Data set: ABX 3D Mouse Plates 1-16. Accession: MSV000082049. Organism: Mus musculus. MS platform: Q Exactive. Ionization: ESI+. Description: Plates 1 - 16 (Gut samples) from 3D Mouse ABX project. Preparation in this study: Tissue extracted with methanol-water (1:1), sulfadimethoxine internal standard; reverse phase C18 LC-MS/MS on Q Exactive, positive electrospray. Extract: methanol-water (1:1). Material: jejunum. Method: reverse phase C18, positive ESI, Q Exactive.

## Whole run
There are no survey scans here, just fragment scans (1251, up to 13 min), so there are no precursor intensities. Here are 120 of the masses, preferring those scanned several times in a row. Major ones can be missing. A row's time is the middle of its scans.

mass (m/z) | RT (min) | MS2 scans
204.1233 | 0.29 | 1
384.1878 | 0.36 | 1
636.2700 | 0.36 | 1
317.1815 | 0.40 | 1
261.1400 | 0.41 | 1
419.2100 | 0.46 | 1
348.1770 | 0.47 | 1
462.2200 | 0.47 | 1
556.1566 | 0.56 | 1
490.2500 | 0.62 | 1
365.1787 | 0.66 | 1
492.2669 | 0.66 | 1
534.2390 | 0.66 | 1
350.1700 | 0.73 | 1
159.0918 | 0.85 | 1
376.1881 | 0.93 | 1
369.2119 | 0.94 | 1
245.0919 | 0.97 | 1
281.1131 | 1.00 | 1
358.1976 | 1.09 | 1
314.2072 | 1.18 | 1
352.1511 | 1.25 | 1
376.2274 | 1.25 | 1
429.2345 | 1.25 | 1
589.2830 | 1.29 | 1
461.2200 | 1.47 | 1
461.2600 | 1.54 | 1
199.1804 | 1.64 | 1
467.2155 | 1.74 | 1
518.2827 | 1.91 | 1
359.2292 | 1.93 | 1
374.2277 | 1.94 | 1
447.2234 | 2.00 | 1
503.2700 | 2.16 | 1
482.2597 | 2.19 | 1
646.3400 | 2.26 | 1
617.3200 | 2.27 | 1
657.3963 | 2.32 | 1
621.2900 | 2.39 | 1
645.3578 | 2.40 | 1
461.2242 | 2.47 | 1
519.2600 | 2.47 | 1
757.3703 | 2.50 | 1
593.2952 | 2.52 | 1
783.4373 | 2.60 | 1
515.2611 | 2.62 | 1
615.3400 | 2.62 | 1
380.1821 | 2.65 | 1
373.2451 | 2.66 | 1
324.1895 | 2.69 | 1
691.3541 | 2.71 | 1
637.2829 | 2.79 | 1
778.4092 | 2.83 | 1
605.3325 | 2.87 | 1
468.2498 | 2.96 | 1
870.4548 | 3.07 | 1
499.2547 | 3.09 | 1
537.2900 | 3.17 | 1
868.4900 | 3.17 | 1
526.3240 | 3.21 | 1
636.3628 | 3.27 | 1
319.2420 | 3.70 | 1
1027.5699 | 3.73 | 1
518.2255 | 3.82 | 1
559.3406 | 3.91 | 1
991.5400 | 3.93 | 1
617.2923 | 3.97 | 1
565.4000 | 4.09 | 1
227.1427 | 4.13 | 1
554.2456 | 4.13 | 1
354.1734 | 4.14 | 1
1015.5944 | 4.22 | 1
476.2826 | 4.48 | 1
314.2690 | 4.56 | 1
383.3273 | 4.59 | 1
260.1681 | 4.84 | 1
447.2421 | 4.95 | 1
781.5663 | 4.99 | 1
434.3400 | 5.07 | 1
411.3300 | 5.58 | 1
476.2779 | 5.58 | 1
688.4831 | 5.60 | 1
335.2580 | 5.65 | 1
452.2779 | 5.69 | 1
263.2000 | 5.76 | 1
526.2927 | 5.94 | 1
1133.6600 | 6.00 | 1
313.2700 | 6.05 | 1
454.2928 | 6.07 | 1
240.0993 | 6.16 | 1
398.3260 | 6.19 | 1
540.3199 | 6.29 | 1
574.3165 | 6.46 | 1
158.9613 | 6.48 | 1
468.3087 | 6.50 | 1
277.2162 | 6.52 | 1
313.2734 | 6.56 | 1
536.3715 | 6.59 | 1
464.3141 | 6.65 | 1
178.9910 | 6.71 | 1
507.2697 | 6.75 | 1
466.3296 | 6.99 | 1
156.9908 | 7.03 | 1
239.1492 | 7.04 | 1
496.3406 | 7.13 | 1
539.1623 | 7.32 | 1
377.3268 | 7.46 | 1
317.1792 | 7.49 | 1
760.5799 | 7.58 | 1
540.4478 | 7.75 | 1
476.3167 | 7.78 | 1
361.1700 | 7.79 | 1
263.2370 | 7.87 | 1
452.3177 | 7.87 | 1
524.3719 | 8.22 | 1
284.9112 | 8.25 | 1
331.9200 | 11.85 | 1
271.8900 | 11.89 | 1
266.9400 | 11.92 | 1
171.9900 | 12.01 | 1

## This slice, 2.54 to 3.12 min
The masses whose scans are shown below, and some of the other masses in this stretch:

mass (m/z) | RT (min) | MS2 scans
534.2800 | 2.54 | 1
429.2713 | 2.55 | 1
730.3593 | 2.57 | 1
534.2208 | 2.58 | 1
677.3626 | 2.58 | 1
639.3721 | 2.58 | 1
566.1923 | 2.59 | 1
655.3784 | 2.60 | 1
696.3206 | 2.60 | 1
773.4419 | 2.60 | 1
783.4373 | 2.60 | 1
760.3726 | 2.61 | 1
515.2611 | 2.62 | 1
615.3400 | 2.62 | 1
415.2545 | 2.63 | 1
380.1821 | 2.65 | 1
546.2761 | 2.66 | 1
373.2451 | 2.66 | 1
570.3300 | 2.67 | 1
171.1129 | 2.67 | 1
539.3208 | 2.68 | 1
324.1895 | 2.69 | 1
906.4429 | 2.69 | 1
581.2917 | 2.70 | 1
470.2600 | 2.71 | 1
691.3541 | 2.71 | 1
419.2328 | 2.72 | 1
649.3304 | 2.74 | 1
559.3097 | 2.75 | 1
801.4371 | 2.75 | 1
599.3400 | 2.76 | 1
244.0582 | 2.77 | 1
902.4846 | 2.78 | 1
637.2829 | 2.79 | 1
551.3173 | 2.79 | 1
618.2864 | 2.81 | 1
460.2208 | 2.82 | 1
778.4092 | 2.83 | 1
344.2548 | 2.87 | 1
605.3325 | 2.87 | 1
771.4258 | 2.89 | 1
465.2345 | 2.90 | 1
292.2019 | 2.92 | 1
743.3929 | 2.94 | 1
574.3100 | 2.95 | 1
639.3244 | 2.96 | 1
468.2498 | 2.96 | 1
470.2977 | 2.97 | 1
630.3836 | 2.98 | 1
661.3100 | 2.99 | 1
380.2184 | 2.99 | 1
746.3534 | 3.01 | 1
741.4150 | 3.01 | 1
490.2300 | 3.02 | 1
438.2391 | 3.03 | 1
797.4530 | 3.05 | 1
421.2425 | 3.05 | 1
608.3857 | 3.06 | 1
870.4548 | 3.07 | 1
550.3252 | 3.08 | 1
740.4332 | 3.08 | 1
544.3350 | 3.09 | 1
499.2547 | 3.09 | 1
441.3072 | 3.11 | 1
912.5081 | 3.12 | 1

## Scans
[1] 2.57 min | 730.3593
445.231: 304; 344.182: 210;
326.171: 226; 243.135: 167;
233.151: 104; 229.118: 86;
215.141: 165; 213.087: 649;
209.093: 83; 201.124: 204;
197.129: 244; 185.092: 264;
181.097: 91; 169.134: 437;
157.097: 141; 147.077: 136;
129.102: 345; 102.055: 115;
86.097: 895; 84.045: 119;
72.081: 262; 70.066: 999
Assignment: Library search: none. No formula scored well. By mass alone: 169.134 C9H17N2O+, 157.097 C7H13N2O2+, 147.077 C5H11N2O3+, 129.102 C6H13N2O+, 102.055 C4H8NO2+, 86.097 C5H12N+, 84.045 C4H6NO+, 72.081 C4H10N+, 70.066 C4H8N+. Commonly read as 86.097 (leucine or isoleucine immonium), 70.066 (proline immonium), though other structures fit.

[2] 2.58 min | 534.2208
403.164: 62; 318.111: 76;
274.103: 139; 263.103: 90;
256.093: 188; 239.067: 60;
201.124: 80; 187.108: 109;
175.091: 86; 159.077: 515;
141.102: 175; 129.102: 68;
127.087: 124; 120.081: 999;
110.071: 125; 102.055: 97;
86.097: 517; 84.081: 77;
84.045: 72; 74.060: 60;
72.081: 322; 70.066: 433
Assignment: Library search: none. No formula scored well. By mass alone: 159.077 C6H11N2O3+, 141.102 C7H13N2O+, 129.102 C6H13N2O+, 127.087 C6H11N2O+, 120.081 C8H10N+, 110.071 C5H8N3+, 102.055 C4H8NO2+, 86.097 C5H12N+, 84.081 C5H10N+, 84.045 C4H6NO+, 74.060 C3H8NO+, 72.081 C4H10N+, 70.066 C4H8N+. Commonly read as 120.081 (phenylalanine immonium), 86.097 (leucine or isoleucine immonium), 70.066 (proline immonium), though other structures fit.

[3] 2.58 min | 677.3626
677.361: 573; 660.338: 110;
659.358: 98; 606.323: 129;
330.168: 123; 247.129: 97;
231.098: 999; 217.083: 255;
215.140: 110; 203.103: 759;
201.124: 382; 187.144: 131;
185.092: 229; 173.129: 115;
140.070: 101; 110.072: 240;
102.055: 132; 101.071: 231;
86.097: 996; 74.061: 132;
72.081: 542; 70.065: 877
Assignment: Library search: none. Ranked ion formulas (unconfirmed): C30H53N4O13+ 0.12. Precursor loses NH3 to 660.338. By mass alone: 173.129 C8H17N2O2+, 110.072 C5H8N3+, 102.055 C4H8NO2+, 101.071 C4H9N2O+, 86.097 C5H12N+, 74.061 C3H8NO+, 72.081 C4H10N+, 70.065 C4H8N+. Commonly read as 110.072 (histidine immonium), 86.097 (leucine or isoleucine immonium), 70.065 (proline immonium), though other structures fit.

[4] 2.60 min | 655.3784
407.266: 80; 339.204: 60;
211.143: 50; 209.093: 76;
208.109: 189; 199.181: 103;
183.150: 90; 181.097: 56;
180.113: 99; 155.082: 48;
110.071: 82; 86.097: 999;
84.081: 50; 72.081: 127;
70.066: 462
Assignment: Tentative composition C29H51N8O9+. Another ion of the same compound would help confirm this. Estimated probability 0.69.
Annotated peaks:
- 70.066 C4H8N+
- 72.081 C4H10N+
- 84.081 C5H10N+
- 86.097 C5H12N+
- 110.071 C5H8N3+
- 155.082 C7H11N2O2+
- 180.113 C9H14N3O+
- 181.097 C9H13N2O2+
- 183.150 C10H19N2O+
- 199.181 C11H23N2O+
- 208.109 C10H14N3O2+
- 209.093 C10H13N2O3+

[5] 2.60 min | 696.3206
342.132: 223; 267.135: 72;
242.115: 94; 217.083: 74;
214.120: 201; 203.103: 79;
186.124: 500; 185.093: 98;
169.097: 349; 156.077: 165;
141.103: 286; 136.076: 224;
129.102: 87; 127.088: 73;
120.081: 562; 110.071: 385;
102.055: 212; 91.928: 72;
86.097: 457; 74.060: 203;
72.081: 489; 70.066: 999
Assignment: C30H46N7O12+; most likely C30H45N7O12 as [M+H]+. No structure assigned. Estimated probability 0.89. Likely class: Carboxylic acids and derivatives.
Annotated peaks:
- 70.066 C4H8N+
- 72.081 C4H10N+
- 74.060 C3H8NO+
- 86.097 C5H12N+
- 102.055 C4H8NO2+
- 110.071 C5H8N3+
- 120.081 C8H10N+
- 127.088 C6H11N2O+
- 129.102 C6H13N2O+
- 136.076 C8H10NO+
- 141.103 C7H13N2O+
- 156.077 C6H10N3O2+
- 169.097 C8H13N2O2+
- 185.093 C8H13N2O3+
- 186.124 C8H16N3O2+
- 203.103 C8H15N2O4+
- 214.120 C9H16N3O3+
- 217.083 C9H9N6O+
- 342.132 C15H16N7O3+
Candidates for C30H45N7O12 [M+H]+, with the chance of each:
- 19% CC(C)C(NC(=O)C(N)CC(N)=O)C(=O)NC(C(=O)NC(CC(=O)O)C(=O)NC(Cc1ccccc1)C(=O)NC(C(=O)O)C(C)O)C(C)O (in silico)
- 81% other

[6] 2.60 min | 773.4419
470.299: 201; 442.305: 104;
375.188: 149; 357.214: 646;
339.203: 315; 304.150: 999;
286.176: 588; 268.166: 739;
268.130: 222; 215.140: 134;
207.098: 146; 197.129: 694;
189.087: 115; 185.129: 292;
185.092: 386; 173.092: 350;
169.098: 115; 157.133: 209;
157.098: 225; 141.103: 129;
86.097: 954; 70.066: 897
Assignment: Tentative composition C34H61N8O12+. Estimated probability 0.58.
Annotated peaks:
- 70.066 C4H8N+
- 86.097 C5H12N+
- 141.103 C7H13N2O+
- 157.098 C7H13N2O2+
- 157.133 C8H17N2O+
- 169.098 C8H13N2O2+
- 173.092 C7H13N2O3+
- 185.092 C8H13N2O3+
- 185.129 C9H17N2O2+
- 189.087 C7H13N2O4+
- 197.129 C10H17N2O2+
- 207.098 C7H15N2O5+
- 215.140 C10H19N2O3+
- 268.166 C13H22N3O3+
- 304.150 C12H22N3O6+
- 470.299 C22H40N5O6+

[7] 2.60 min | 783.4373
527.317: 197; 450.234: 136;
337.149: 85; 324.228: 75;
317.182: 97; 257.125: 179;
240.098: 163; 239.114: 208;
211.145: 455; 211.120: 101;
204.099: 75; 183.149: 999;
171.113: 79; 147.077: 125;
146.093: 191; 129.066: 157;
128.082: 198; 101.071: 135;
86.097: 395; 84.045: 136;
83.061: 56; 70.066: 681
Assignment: C34H59N10O11+; most likely C34H58N10O11 as [M+H]+. No structure assigned. Estimated probability 0.89. Likely class: Polypeptides.
Annotated peaks:
- 70.066 C4H8N+
- 83.061 C4H7N2+
- 84.045 C4H6NO+
- 86.097 C5H12N+
- 101.071 C4H9N2O+
- 128.082 C5H10N3O+
- 129.066 C5H9N2O2+
- 146.093 C5H12N3O2+
- 147.077 C5H11N2O3+
- 171.113 C8H15N2O2+
- 183.149 C10H19N2O+
- 211.120 C9H15N4O2+
- 211.145 C11H19N2O2+
- 239.114 C10H15N4O3+
- 240.098 C10H14N3O4+
- 257.125 C10H17N4O4+
- 317.182 C13H25N4O5+
- 324.228 C17H30N3O3+

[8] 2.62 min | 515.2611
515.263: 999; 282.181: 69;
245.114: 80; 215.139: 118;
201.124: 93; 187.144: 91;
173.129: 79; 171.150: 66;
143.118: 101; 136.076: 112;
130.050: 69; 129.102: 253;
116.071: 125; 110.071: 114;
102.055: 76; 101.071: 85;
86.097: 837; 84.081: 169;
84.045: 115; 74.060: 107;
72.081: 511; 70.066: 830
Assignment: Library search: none. Ranked ion formulas (unconfirmed): C24H39N2O10+ 0.24. By mass alone: 173.129 C8H17N2O2+, 171.150 C9H19N2O+, 143.118 C7H15N2O+, 136.076 C8H10NO+, 130.050 C5H8NO3+, 129.102 C6H13N2O+, 116.071 C5H10NO2+, 110.071 C5H8N3+, 102.055 C4H8NO2+, 101.071 C4H9N2O+, 86.097 C5H12N+, 84.081 C5H10N+, 84.045 C4H6NO+, 74.060 C3H8NO+, 72.081 C4H10N+, 70.066 C4H8N+. Commonly read as 86.097 (leucine or isoleucine immonium), 84.081 (lysine or pipecolate immonium), 70.066 (proline immonium), though other structures fit.

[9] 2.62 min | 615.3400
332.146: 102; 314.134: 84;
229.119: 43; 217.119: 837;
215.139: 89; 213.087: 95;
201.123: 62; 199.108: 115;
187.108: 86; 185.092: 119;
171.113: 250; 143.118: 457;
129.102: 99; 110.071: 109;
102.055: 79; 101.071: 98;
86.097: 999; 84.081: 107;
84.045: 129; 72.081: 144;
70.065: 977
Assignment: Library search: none. No formula scored well. By mass alone: 143.118 C7H15N2O+, 129.102 C6H13N2O+, 110.071 C5H8N3+, 102.055 C4H8NO2+, 101.071 C4H9N2O+, 86.097 C5H12N+, 84.081 C5H10N+, 84.045 C4H6NO+, 72.081 C4H10N+, 70.065 C4H8N+. Commonly read as 86.097 (leucine or isoleucine immonium), 70.065 (proline immonium), though other structures fit.

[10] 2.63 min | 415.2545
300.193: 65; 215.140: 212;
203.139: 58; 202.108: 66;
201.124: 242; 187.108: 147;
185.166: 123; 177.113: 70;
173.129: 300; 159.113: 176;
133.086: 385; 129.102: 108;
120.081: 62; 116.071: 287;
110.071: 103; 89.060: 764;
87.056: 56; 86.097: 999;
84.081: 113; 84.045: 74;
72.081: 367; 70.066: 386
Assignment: Tentative composition C19H35N4O6+. Estimated probability 0.74.
Annotated peaks:
- 70.066 C4H8N+
- 72.081 C4H10N+
- 84.045 C4H6NO+
- 84.081 C5H10N+
- 86.097 C5H12N+
- 87.056 C3H7N2O+
- 89.060 C4H9O2+
- 110.071 C5H8N3+
- 116.071 C5H10NO2+
- 120.081 C8H10N+
- 129.102 C6H13N2O+
- 133.086 C6H13O3+
- 159.113 C7H15N2O2+
- 173.129 C8H17N2O2+
- 185.166 C10H21N2O+
- 187.108 C8H15N2O3+
- 201.124 C9H17N2O3+
- 202.108 C9H16NO4+
- 203.139 C9H19N2O3+
- 215.140 C10H19N2O3+
- 300.193 C14H26N3O4+

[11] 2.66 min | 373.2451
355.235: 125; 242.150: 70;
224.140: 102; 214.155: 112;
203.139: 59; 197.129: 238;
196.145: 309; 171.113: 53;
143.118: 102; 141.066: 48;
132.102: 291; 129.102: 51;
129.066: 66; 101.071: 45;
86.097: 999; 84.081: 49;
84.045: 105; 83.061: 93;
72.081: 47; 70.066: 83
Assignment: Tentatively Gln-Leu-Ile, CCC(C)C(NC(=O)C(CC(C)C)NC(=O)C(N)CCC(N)=O)C(=O)O or a related isomer (C17H32N4O5, [M+H]+). Estimated probability 0.51. Likely class: Carboxylic acids and derivatives.
Annotated peaks:
- 70.066 C4H8N+
- 72.081 C4H10N+
- 83.061 C4H7N2+
- 84.045 C4H6NO+
- 84.081 C5H10N+
- 86.097 C5H12N+
- 101.071 C4H9N2O+
- 129.066 C5H9N2O2+
- 129.102 C6H13N2O+
- 132.102 C6H14NO2+
- 141.066 C6H9N2O2+
- 143.118 C7H15N2O+
- 171.113 C8H15N2O2+
- 196.145 C10H18N3O+
- 197.129 C10H17N2O2+
- 203.139 C9H19N2O3+
- 214.155 C10H20N3O2+
- 224.140 C11H18N3O2+
- 242.150 C11H20N3O3+
- 355.235 C17H31N4O4+ (loss of H2O)

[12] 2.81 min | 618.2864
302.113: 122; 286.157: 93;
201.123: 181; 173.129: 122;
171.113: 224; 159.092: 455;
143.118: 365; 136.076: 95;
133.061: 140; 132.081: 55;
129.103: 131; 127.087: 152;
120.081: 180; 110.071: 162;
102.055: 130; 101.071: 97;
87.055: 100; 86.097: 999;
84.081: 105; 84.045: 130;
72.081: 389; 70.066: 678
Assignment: Tentative composition C28H40N7O9+. Another ion of the same compound would help confirm this. Estimated probability 0.64.
Annotated peaks:
- 70.066 C4H8N+
- 72.081 C4H10N+
- 84.045 C4H6NO+
- 84.081 C5H10N+
- 86.097 C5H12N+
- 87.055 C3H7N2O+
- 101.071 C4H9N2O+
- 102.055 C4H8NO2+
- 110.071 C5H8N3+
- 120.081 C8H10N+
- 127.087 C6H11N2O+
- 129.103 C6H13N2O+
- 132.081 C9H10N+
- 133.061 C4H9N2O3+
- 136.076 C8H10NO+
- 143.118 C7H15N2O+
- 159.092 C10H11N2+
- 171.113 C8H15N2O2+
- 173.129 C8H17N2O2+
- 201.123 C9H17N2O3+

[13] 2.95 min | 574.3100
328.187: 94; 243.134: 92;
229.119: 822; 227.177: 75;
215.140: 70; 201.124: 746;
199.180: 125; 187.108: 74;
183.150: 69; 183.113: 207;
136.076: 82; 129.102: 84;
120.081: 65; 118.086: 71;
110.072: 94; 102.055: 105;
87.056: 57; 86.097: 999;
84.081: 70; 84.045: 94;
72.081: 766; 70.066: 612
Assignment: Tentative composition C25H44N5O10+. This scan alone may not settle the call. Estimated probability 0.73.
Annotated peaks:
- 70.066 C4H8N+
- 72.081 C4H10N+
- 84.045 C4H6NO+
- 84.081 C5H10N+
- 86.097 C5H12N+
- 87.056 C3H7N2O+
- 102.055 C4H8NO2+
- 110.072 C5H8N3+
- 118.086 C5H12NO2+
- 120.081 C8H10N+
- 129.102 C6H13N2O+
- 136.076 C8H10NO+
- 183.113 C9H15N2O2+
- 183.150 C10H19N2O+
- 187.108 C8H15N2O3+
- 199.180 C11H23N2O+
- 201.124 C9H17N2O3+
- 229.119 C10H17N2O4+
- 243.134 C11H19N2O4+
- 328.187 C15H26N3O5+

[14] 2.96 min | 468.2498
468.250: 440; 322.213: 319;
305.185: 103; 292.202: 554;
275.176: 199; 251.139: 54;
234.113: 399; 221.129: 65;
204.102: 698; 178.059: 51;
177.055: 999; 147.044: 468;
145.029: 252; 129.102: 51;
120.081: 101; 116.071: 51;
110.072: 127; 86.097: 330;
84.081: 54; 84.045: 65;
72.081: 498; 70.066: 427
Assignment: Tentatively COc1cc(C=CC(=O)NCCCCNCCCNC(=O)C=Cc2ccc(O)cc2)ccc1O or a related isomer (C26H33N3O5, [M+H]+). Estimated probability 0.52.
Annotated peaks:
- 70.066 C4H8N+
- 72.081 C4H10N+
- 84.045 C4H6NO+
- 84.081 C5H10N+
- 86.097 C5H12N+
- 110.072 C5H8N3+
- 116.071 C5H10NO2+
- 120.081 C8H10N+
- 129.102 C6H13N2O+
- 145.029 C9H5O2+
- 147.044 C9H7O2+
- 177.055 C10H9O3+
- 204.102 C12H14NO2+
- 221.129 C12H17N2O2+
- 234.113 C13H16NO3+
- 251.139 C13H19N2O3+
- 275.176 C16H23N2O2+
- 292.202 C16H26N3O2+
- 322.213 C17H28N3O3+
- 468.250 C26H34N3O5+ precursor
Candidates for C26H33N3O5 [M+H]+, with the chance of each:
- 4% COc1cc(C=CC(=O)NCCCCNCCCNC(=O)C=Cc2ccc(O)cc2)ccc1O
- 4% COc1cc(C=CC(=O)NCCCN(CCCCN)C(=O)C=Cc2ccc(O)cc2)ccc1O
- 3% COc1cc(C=CC(=O)NCCCNCCCCNC(=O)C=Cc2ccc(O)cc2)ccc1O
- 3% COc1cc(C=CC(=O)N(CCCCN)CCCNC(=O)C=Cc2ccc(O)cc2)ccc1O
- 86% other

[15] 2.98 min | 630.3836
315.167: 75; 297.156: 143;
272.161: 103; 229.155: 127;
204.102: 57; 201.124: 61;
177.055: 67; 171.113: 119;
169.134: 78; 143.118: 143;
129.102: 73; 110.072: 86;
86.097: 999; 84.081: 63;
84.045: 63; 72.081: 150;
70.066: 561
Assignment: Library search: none. No formula scored well. By mass alone: 171.113 C8H15N2O2+, 169.134 C9H17N2O+, 143.118 C7H15N2O+, 129.102 C6H13N2O+, 110.072 C5H8N3+, 86.097 C5H12N+, 84.081 C5H10N+, 84.045 C4H6NO+, 72.081 C4H10N+, 70.066 C4H8N+. Commonly read as 86.097 (leucine or isoleucine immonium), 70.066 (proline immonium), though other structures fit.

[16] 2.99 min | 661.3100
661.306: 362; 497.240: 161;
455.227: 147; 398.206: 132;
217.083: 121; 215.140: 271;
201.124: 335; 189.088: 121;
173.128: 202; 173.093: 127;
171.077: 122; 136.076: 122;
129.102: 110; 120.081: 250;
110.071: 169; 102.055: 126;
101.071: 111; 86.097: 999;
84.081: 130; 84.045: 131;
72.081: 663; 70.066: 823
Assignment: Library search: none. No formula scored well. By mass alone: 171.077 C7H11N2O3+, 136.076 C8H10NO+, 129.102 C6H13N2O+, 120.081 C8H10N+, 110.071 C5H8N3+, 102.055 C4H8NO2+, 101.071 C4H9N2O+, 86.097 C5H12N+, 84.081 C5H10N+, 84.045 C4H6NO+, 72.081 C4H10N+, 70.066 C4H8N+. Commonly read as 120.081 (phenylalanine immonium), 110.071 (histidine immonium), 86.097 (leucine or isoleucine immonium), though other structures fit.

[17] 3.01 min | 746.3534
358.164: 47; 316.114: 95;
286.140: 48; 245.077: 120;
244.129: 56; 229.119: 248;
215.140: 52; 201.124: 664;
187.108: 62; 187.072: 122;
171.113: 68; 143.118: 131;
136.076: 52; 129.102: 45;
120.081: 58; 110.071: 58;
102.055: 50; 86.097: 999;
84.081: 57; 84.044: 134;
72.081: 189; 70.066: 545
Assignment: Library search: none. No formula scored well. By mass alone: 171.113 C8H15N2O2+, 143.118 C7H15N2O+, 136.076 C8H10NO+, 120.081 C8H10N+, 110.071 C5H8N3+, 86.097 C5H12N+, 84.081 C5H10N+, 84.044 C4H6NO+, 72.081 C4H10N+, 70.066 C4H8N+. Commonly read as 86.097 (leucine or isoleucine immonium), 70.066 (proline immonium), though other structures fit.

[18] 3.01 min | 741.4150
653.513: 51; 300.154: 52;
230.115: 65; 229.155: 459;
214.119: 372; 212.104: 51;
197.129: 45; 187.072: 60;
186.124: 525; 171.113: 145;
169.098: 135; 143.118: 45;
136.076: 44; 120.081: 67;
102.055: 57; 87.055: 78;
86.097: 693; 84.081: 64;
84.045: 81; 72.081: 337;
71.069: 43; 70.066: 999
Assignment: Tentative composition C33H57N8O11+. This scan alone may not settle the call. Estimated probability 0.69.
Annotated peaks:
- 70.066 C4H8N+
- 72.081 C4H10N+
- 84.045 C4H6NO+
- 84.081 C5H10N+
- 86.097 C5H12N+
- 87.055 C3H7N2O+
- 102.055 C4H8NO2+
- 120.081 C8H10N+
- 136.076 C8H10NO+
- 143.118 C7H15N2O+
- 169.098 C8H13N2O2+
- 171.113 C8H15N2O2+
- 186.124 C8H16N3O2+
- 187.072 C7H11N2O4+
- 197.129 C10H17N2O2+
- 212.104 C9H14N3O3+
- 214.119 C9H16N3O3+
- 229.155 C11H21N2O3+

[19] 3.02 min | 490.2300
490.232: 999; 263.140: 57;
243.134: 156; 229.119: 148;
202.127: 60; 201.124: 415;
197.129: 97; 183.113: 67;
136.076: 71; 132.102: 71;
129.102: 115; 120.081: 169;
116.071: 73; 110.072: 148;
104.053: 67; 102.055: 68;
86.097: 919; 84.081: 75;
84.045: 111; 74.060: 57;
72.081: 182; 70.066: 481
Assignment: Elutes with scan 14, and the two masses fit one molecule, C26H33N3O5, as [M+H]+ there and [M+Na]+ here. That would make the ion C26H33N3NaO5+.
Annotated peaks:
- 70.066 C4H8N+
- 72.081 C4H10N+
- 74.060 C3H8NO+
- 84.045 C4H6NO+
- 84.081 C5H10N+
- 86.097 C5H12N+
- 102.055 C4H8NO2+
- 110.072 C5H8N3+
- 116.071 C5H10NO2+
- 120.081 C8H10N+
- 129.102 C6H13N2O+
- 132.102 C6H14NO2+
- 136.076 C8H10NO+
- 183.113 C9H15N2O2+
- 197.129 C10H17N2O2+
- 201.124 C9H17N2O3+
- 229.119 C10H17N2O4+
- 243.134 C11H19N2O4+
- 490.232 C26H33N3NaO5+ precursor

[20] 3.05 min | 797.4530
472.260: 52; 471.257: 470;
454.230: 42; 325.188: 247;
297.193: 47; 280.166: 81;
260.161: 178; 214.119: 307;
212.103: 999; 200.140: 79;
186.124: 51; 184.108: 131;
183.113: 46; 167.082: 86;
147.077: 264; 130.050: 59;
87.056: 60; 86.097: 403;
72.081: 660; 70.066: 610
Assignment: C35H61N10O11+; most likely C35H60N10O11 as [M+H]+. No structure assigned. Estimated probability 0.77. Likely class: Polypeptides.
Annotated peaks:
- 70.066 C4H8N+
- 72.081 C4H10N+
- 86.097 C5H12N+
- 87.056 C3H7N2O+
- 130.050 C5H8NO3+
- 147.077 C5H11N2O3+
- 167.082 C8H11N2O2+
- 183.113 C9H15N2O2+
- 184.108 C8H14N3O2+
- 186.124 C8H16N3O2+
- 200.140 C9H18N3O2+
- 212.103 C9H14N3O3+
- 214.119 C9H16N3O3+
- 260.161 C11H22N3O4+
- 280.166 C14H22N3O3+
- 297.193 C14H25N4O3+

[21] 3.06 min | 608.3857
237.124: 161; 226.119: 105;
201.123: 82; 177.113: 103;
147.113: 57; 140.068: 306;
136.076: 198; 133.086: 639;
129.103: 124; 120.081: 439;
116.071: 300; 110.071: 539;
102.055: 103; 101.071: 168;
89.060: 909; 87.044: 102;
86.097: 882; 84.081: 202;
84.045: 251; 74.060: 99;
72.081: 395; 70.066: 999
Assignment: Tentative composition C26H58NO14+. Estimated probability 0.78.
Annotated peaks:
- 87.044 C4H7O2+
- 89.060 C4H9O2+
- 133.086 C6H13O3+
- 177.113 C8H17O4+

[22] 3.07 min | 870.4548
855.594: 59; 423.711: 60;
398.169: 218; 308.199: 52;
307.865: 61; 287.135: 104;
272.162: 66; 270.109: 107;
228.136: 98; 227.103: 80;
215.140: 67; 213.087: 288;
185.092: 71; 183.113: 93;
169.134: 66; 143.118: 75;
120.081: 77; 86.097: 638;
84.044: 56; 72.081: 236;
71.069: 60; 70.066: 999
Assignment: Tentative composition C38H64N9O14+. Estimated probability 0.58.
Annotated peaks:
- 70.066 C4H8N+
- 72.081 C4H10N+
- 84.044 C4H6NO+
- 86.097 C5H12N+
- 120.081 C8H10N+
- 143.118 C7H15N2O+
- 169.134 C9H17N2O+
- 183.113 C9H15N2O2+
- 185.092 C8H13N2O3+
- 213.087 C9H13N2O4+
- 215.140 C10H19N2O3+
- 227.103 C10H15N2O4+
- 270.109 C11H16N3O5+
- 272.162 C13H18N7+

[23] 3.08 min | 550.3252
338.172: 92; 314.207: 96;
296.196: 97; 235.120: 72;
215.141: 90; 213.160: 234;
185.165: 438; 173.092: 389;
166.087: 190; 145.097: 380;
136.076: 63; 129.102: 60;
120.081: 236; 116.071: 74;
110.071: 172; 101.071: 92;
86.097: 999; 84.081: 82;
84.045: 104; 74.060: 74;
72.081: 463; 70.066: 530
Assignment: C27H44N5O7+; most likely C27H43N5O7 as [M+H]+. No structure assigned. Estimated probability 0.75. Likely class: Carboxylic acids and derivatives.
Annotated peaks:
- 70.066 C4H8N+
- 72.081 C4H10N+
- 74.060 C3H8NO+
- 84.045 C4H6NO+
- 84.081 C5H10N+
- 86.097 C5H12N+
- 101.071 C4H9N2O+
- 110.071 C5H8N3+
- 116.071 C5H10NO2+
- 120.081 C8H10N+
- 129.102 C6H13N2O+
- 136.076 C8H10NO+
- 145.097 C6H13N2O2+
- 166.087 C9H12NO2+
- 173.092 C7H13N2O3+
- 185.165 C10H21N2O+
- 213.160 C11H21N2O2+
- 235.120 C11H15N4O2+
- 296.196 C15H26N3O3+
- 314.207 C15H28N3O4+
- 338.172 C16H24N3O5+

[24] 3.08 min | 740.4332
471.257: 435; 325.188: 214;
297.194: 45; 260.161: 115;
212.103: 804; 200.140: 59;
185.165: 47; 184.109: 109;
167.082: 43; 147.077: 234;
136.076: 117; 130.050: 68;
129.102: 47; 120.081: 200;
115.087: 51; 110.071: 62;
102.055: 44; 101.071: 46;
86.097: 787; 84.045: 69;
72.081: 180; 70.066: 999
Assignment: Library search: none. No formula scored well. By mass alone: 147.077 C5H11N2O3+, 136.076 C8H10NO+, 130.050 C5H8NO3+, 120.081 C8H10N+, 115.087 C5H11N2O+, 110.071 C5H8N3+, 86.097 C5H12N+, 84.045 C4H6NO+, 72.081 C4H10N+, 70.066 C4H8N+. Commonly read as 120.081 (phenylalanine immonium), 86.097 (leucine or isoleucine immonium), 70.066 (proline immonium), though other structures fit.

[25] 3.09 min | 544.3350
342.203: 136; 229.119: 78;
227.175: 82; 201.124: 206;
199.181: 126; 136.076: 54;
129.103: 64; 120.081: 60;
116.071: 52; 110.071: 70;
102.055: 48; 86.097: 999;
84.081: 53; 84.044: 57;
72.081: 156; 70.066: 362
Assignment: Tentative composition C25H46N5O8+. Estimated probability 0.69.
Annotated peaks:
- 70.066 C4H8N+
- 72.081 C4H10N+
- 84.044 C4H6NO+
- 84.081 C5H10N+
- 86.097 C5H12N+
- 102.055 C4H8NO2+
- 110.071 C5H8N3+
- 116.071 C5H10NO2+
- 120.081 C8H10N+
- 129.103 C6H13N2O+
- 136.076 C8H10NO+
- 199.181 C11H23N2O+
- 201.124 C9H17N2O3+
- 227.175 C12H23N2O2+
- 229.119 C10H17N2O4+
- 342.203 C16H28N3O5+

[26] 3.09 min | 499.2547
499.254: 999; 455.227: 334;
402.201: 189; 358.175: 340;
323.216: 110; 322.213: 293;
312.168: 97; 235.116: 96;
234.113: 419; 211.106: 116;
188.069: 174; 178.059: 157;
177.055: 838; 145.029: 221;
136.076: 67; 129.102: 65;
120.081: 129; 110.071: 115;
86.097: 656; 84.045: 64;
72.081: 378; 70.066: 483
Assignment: C24H36N4NaO6+; most likely C24H36N4O6 as [M+Na]+. No structure assigned. This scan alone may not settle the call. Estimated probability 0.85.
Annotated peaks:
- 70.066 C4H8N+
- 72.081 C4H10N+
- 84.045 C4H6NO+
- 86.097 C5H12N+
- 110.071 C5H8N3+
- 120.081 C8H10N+
- 129.102 C6H13N2O+
- 136.076 C8H10NO+
- 145.029 C9H5O2+
- 177.055 C10H9O3+
- 188.069 C9H11NNaO2+
- 211.106 C8H16N2NaO3+
- 234.113 C13H16NO3+
- 312.168 C16H23N3NaO2+
- 322.213 C17H28N3O3+
- 358.175 C17H25N3NaO4+
- 455.227 C22H32N4NaO5+ (loss of C2H4O)
- 499.254 C24H36N4NaO6+ precursor
Candidates for C24H36N4O6 [M+Na]+, with the chance of each:
- 8% CCC(C)C(N)C(=O)NC(C(=O)NC(Cc1ccccc1)C(=O)N1CCCC1C(=O)O)C(C)O (in silico)
- 3% CCC(C)C(NC(=O)C(N)C(C)O)C(=O)NC(Cc1ccccc1)C(=O)N1CCCC1C(=O)O (in silico)
- 89% other

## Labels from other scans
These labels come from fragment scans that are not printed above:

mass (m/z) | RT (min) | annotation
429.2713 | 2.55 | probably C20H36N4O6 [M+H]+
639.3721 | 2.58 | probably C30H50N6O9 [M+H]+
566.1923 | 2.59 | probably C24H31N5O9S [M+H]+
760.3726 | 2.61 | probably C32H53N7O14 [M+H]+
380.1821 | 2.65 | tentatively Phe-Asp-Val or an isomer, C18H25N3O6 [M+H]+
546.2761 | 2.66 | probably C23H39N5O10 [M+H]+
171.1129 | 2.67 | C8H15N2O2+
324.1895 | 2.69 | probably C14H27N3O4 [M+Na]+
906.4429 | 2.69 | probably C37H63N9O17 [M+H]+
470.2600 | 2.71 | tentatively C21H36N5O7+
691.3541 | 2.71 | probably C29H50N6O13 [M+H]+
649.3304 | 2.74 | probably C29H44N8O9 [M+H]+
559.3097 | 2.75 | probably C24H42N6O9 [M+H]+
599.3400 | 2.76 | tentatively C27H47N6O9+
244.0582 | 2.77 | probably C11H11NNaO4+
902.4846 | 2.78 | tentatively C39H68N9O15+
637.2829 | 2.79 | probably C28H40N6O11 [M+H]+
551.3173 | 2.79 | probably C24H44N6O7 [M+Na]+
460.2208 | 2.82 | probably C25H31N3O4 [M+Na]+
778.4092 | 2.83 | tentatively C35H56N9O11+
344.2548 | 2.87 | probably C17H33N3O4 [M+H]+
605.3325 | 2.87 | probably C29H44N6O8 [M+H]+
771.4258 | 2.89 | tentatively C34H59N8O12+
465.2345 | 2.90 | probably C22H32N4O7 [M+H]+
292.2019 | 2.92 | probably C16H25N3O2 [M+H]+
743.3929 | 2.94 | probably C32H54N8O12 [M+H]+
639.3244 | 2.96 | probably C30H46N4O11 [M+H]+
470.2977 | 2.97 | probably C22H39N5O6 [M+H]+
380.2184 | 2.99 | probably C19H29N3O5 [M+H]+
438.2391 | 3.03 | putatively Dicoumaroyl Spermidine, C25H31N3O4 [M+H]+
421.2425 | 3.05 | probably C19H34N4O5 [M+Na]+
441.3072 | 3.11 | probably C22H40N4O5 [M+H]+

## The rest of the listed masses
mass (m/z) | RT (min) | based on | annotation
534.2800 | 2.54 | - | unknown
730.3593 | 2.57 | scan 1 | unknown
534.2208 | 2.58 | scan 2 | unknown
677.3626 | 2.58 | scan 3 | unknown
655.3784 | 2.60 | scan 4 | tentatively C29H51N8O9+
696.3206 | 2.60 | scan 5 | probably C30H45N7O12 [M+H]+
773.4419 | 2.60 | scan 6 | tentatively C34H61N8O12+
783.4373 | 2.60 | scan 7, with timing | probably C34H58N10O11 [M+H]+, though it may just be [2M+K]+ of the molecule that gives 373.2451 (tentatively Gln-Leu-Ile or an isomer)
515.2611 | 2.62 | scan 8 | unknown
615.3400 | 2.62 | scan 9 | unknown
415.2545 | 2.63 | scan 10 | tentatively C19H35N4O6+
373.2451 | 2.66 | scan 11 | tentatively Gln-Leu-Ile or an isomer, C17H32N4O5 [M+H]+
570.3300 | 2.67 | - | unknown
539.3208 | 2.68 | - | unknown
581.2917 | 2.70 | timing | probably [M+Na]+ of the molecule that gives 559.3097 (C24H42N6O9)
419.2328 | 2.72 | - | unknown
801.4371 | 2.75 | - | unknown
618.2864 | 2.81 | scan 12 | tentatively C28H40N7O9+
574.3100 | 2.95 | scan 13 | tentatively C25H44N5O10+
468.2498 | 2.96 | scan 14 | tentatively COc1cc(C=CC(=O)NCCCCNCCCNC(=O)C=Cc2ccc(O)cc2)ccc1O or an isomer, C26H33N3O5 [M+H]+
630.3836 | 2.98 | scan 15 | unknown
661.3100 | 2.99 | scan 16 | unknown
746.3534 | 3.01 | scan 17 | unknown
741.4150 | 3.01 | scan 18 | tentatively C33H57N8O11+
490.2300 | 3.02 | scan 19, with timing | probably [M+Na]+ of the molecule that gives 468.2498 (C26H33N3O5)
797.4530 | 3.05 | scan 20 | probably C35H60N10O11 [M+H]+
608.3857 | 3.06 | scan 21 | tentatively C26H58NO14+
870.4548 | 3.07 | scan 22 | tentatively C38H64N9O14+
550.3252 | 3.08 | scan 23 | probably C27H43N5O7 [M+H]+
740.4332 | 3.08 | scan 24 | unknown
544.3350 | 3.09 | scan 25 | tentatively C25H46N5O8+
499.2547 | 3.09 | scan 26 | probably C24H36N4O6 [M+Na]+
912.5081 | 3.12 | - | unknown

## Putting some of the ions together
- At 2.75 min, 2 masses probably come from one molecule, C24H42N6O9: 559.3097 [M+H]+ and 581.2917 [M+Na]+.
- At 2.96 min, 2 masses probably come from one molecule, tentatively COc1cc(C=CC(=O)NCCCCNCCCNC(=O)C=Cc2ccc(O)cc2)ccc1O or an isomer (C26H33N3O5): 468.2498 [M+H]+ and 490.2300 [M+Na]+.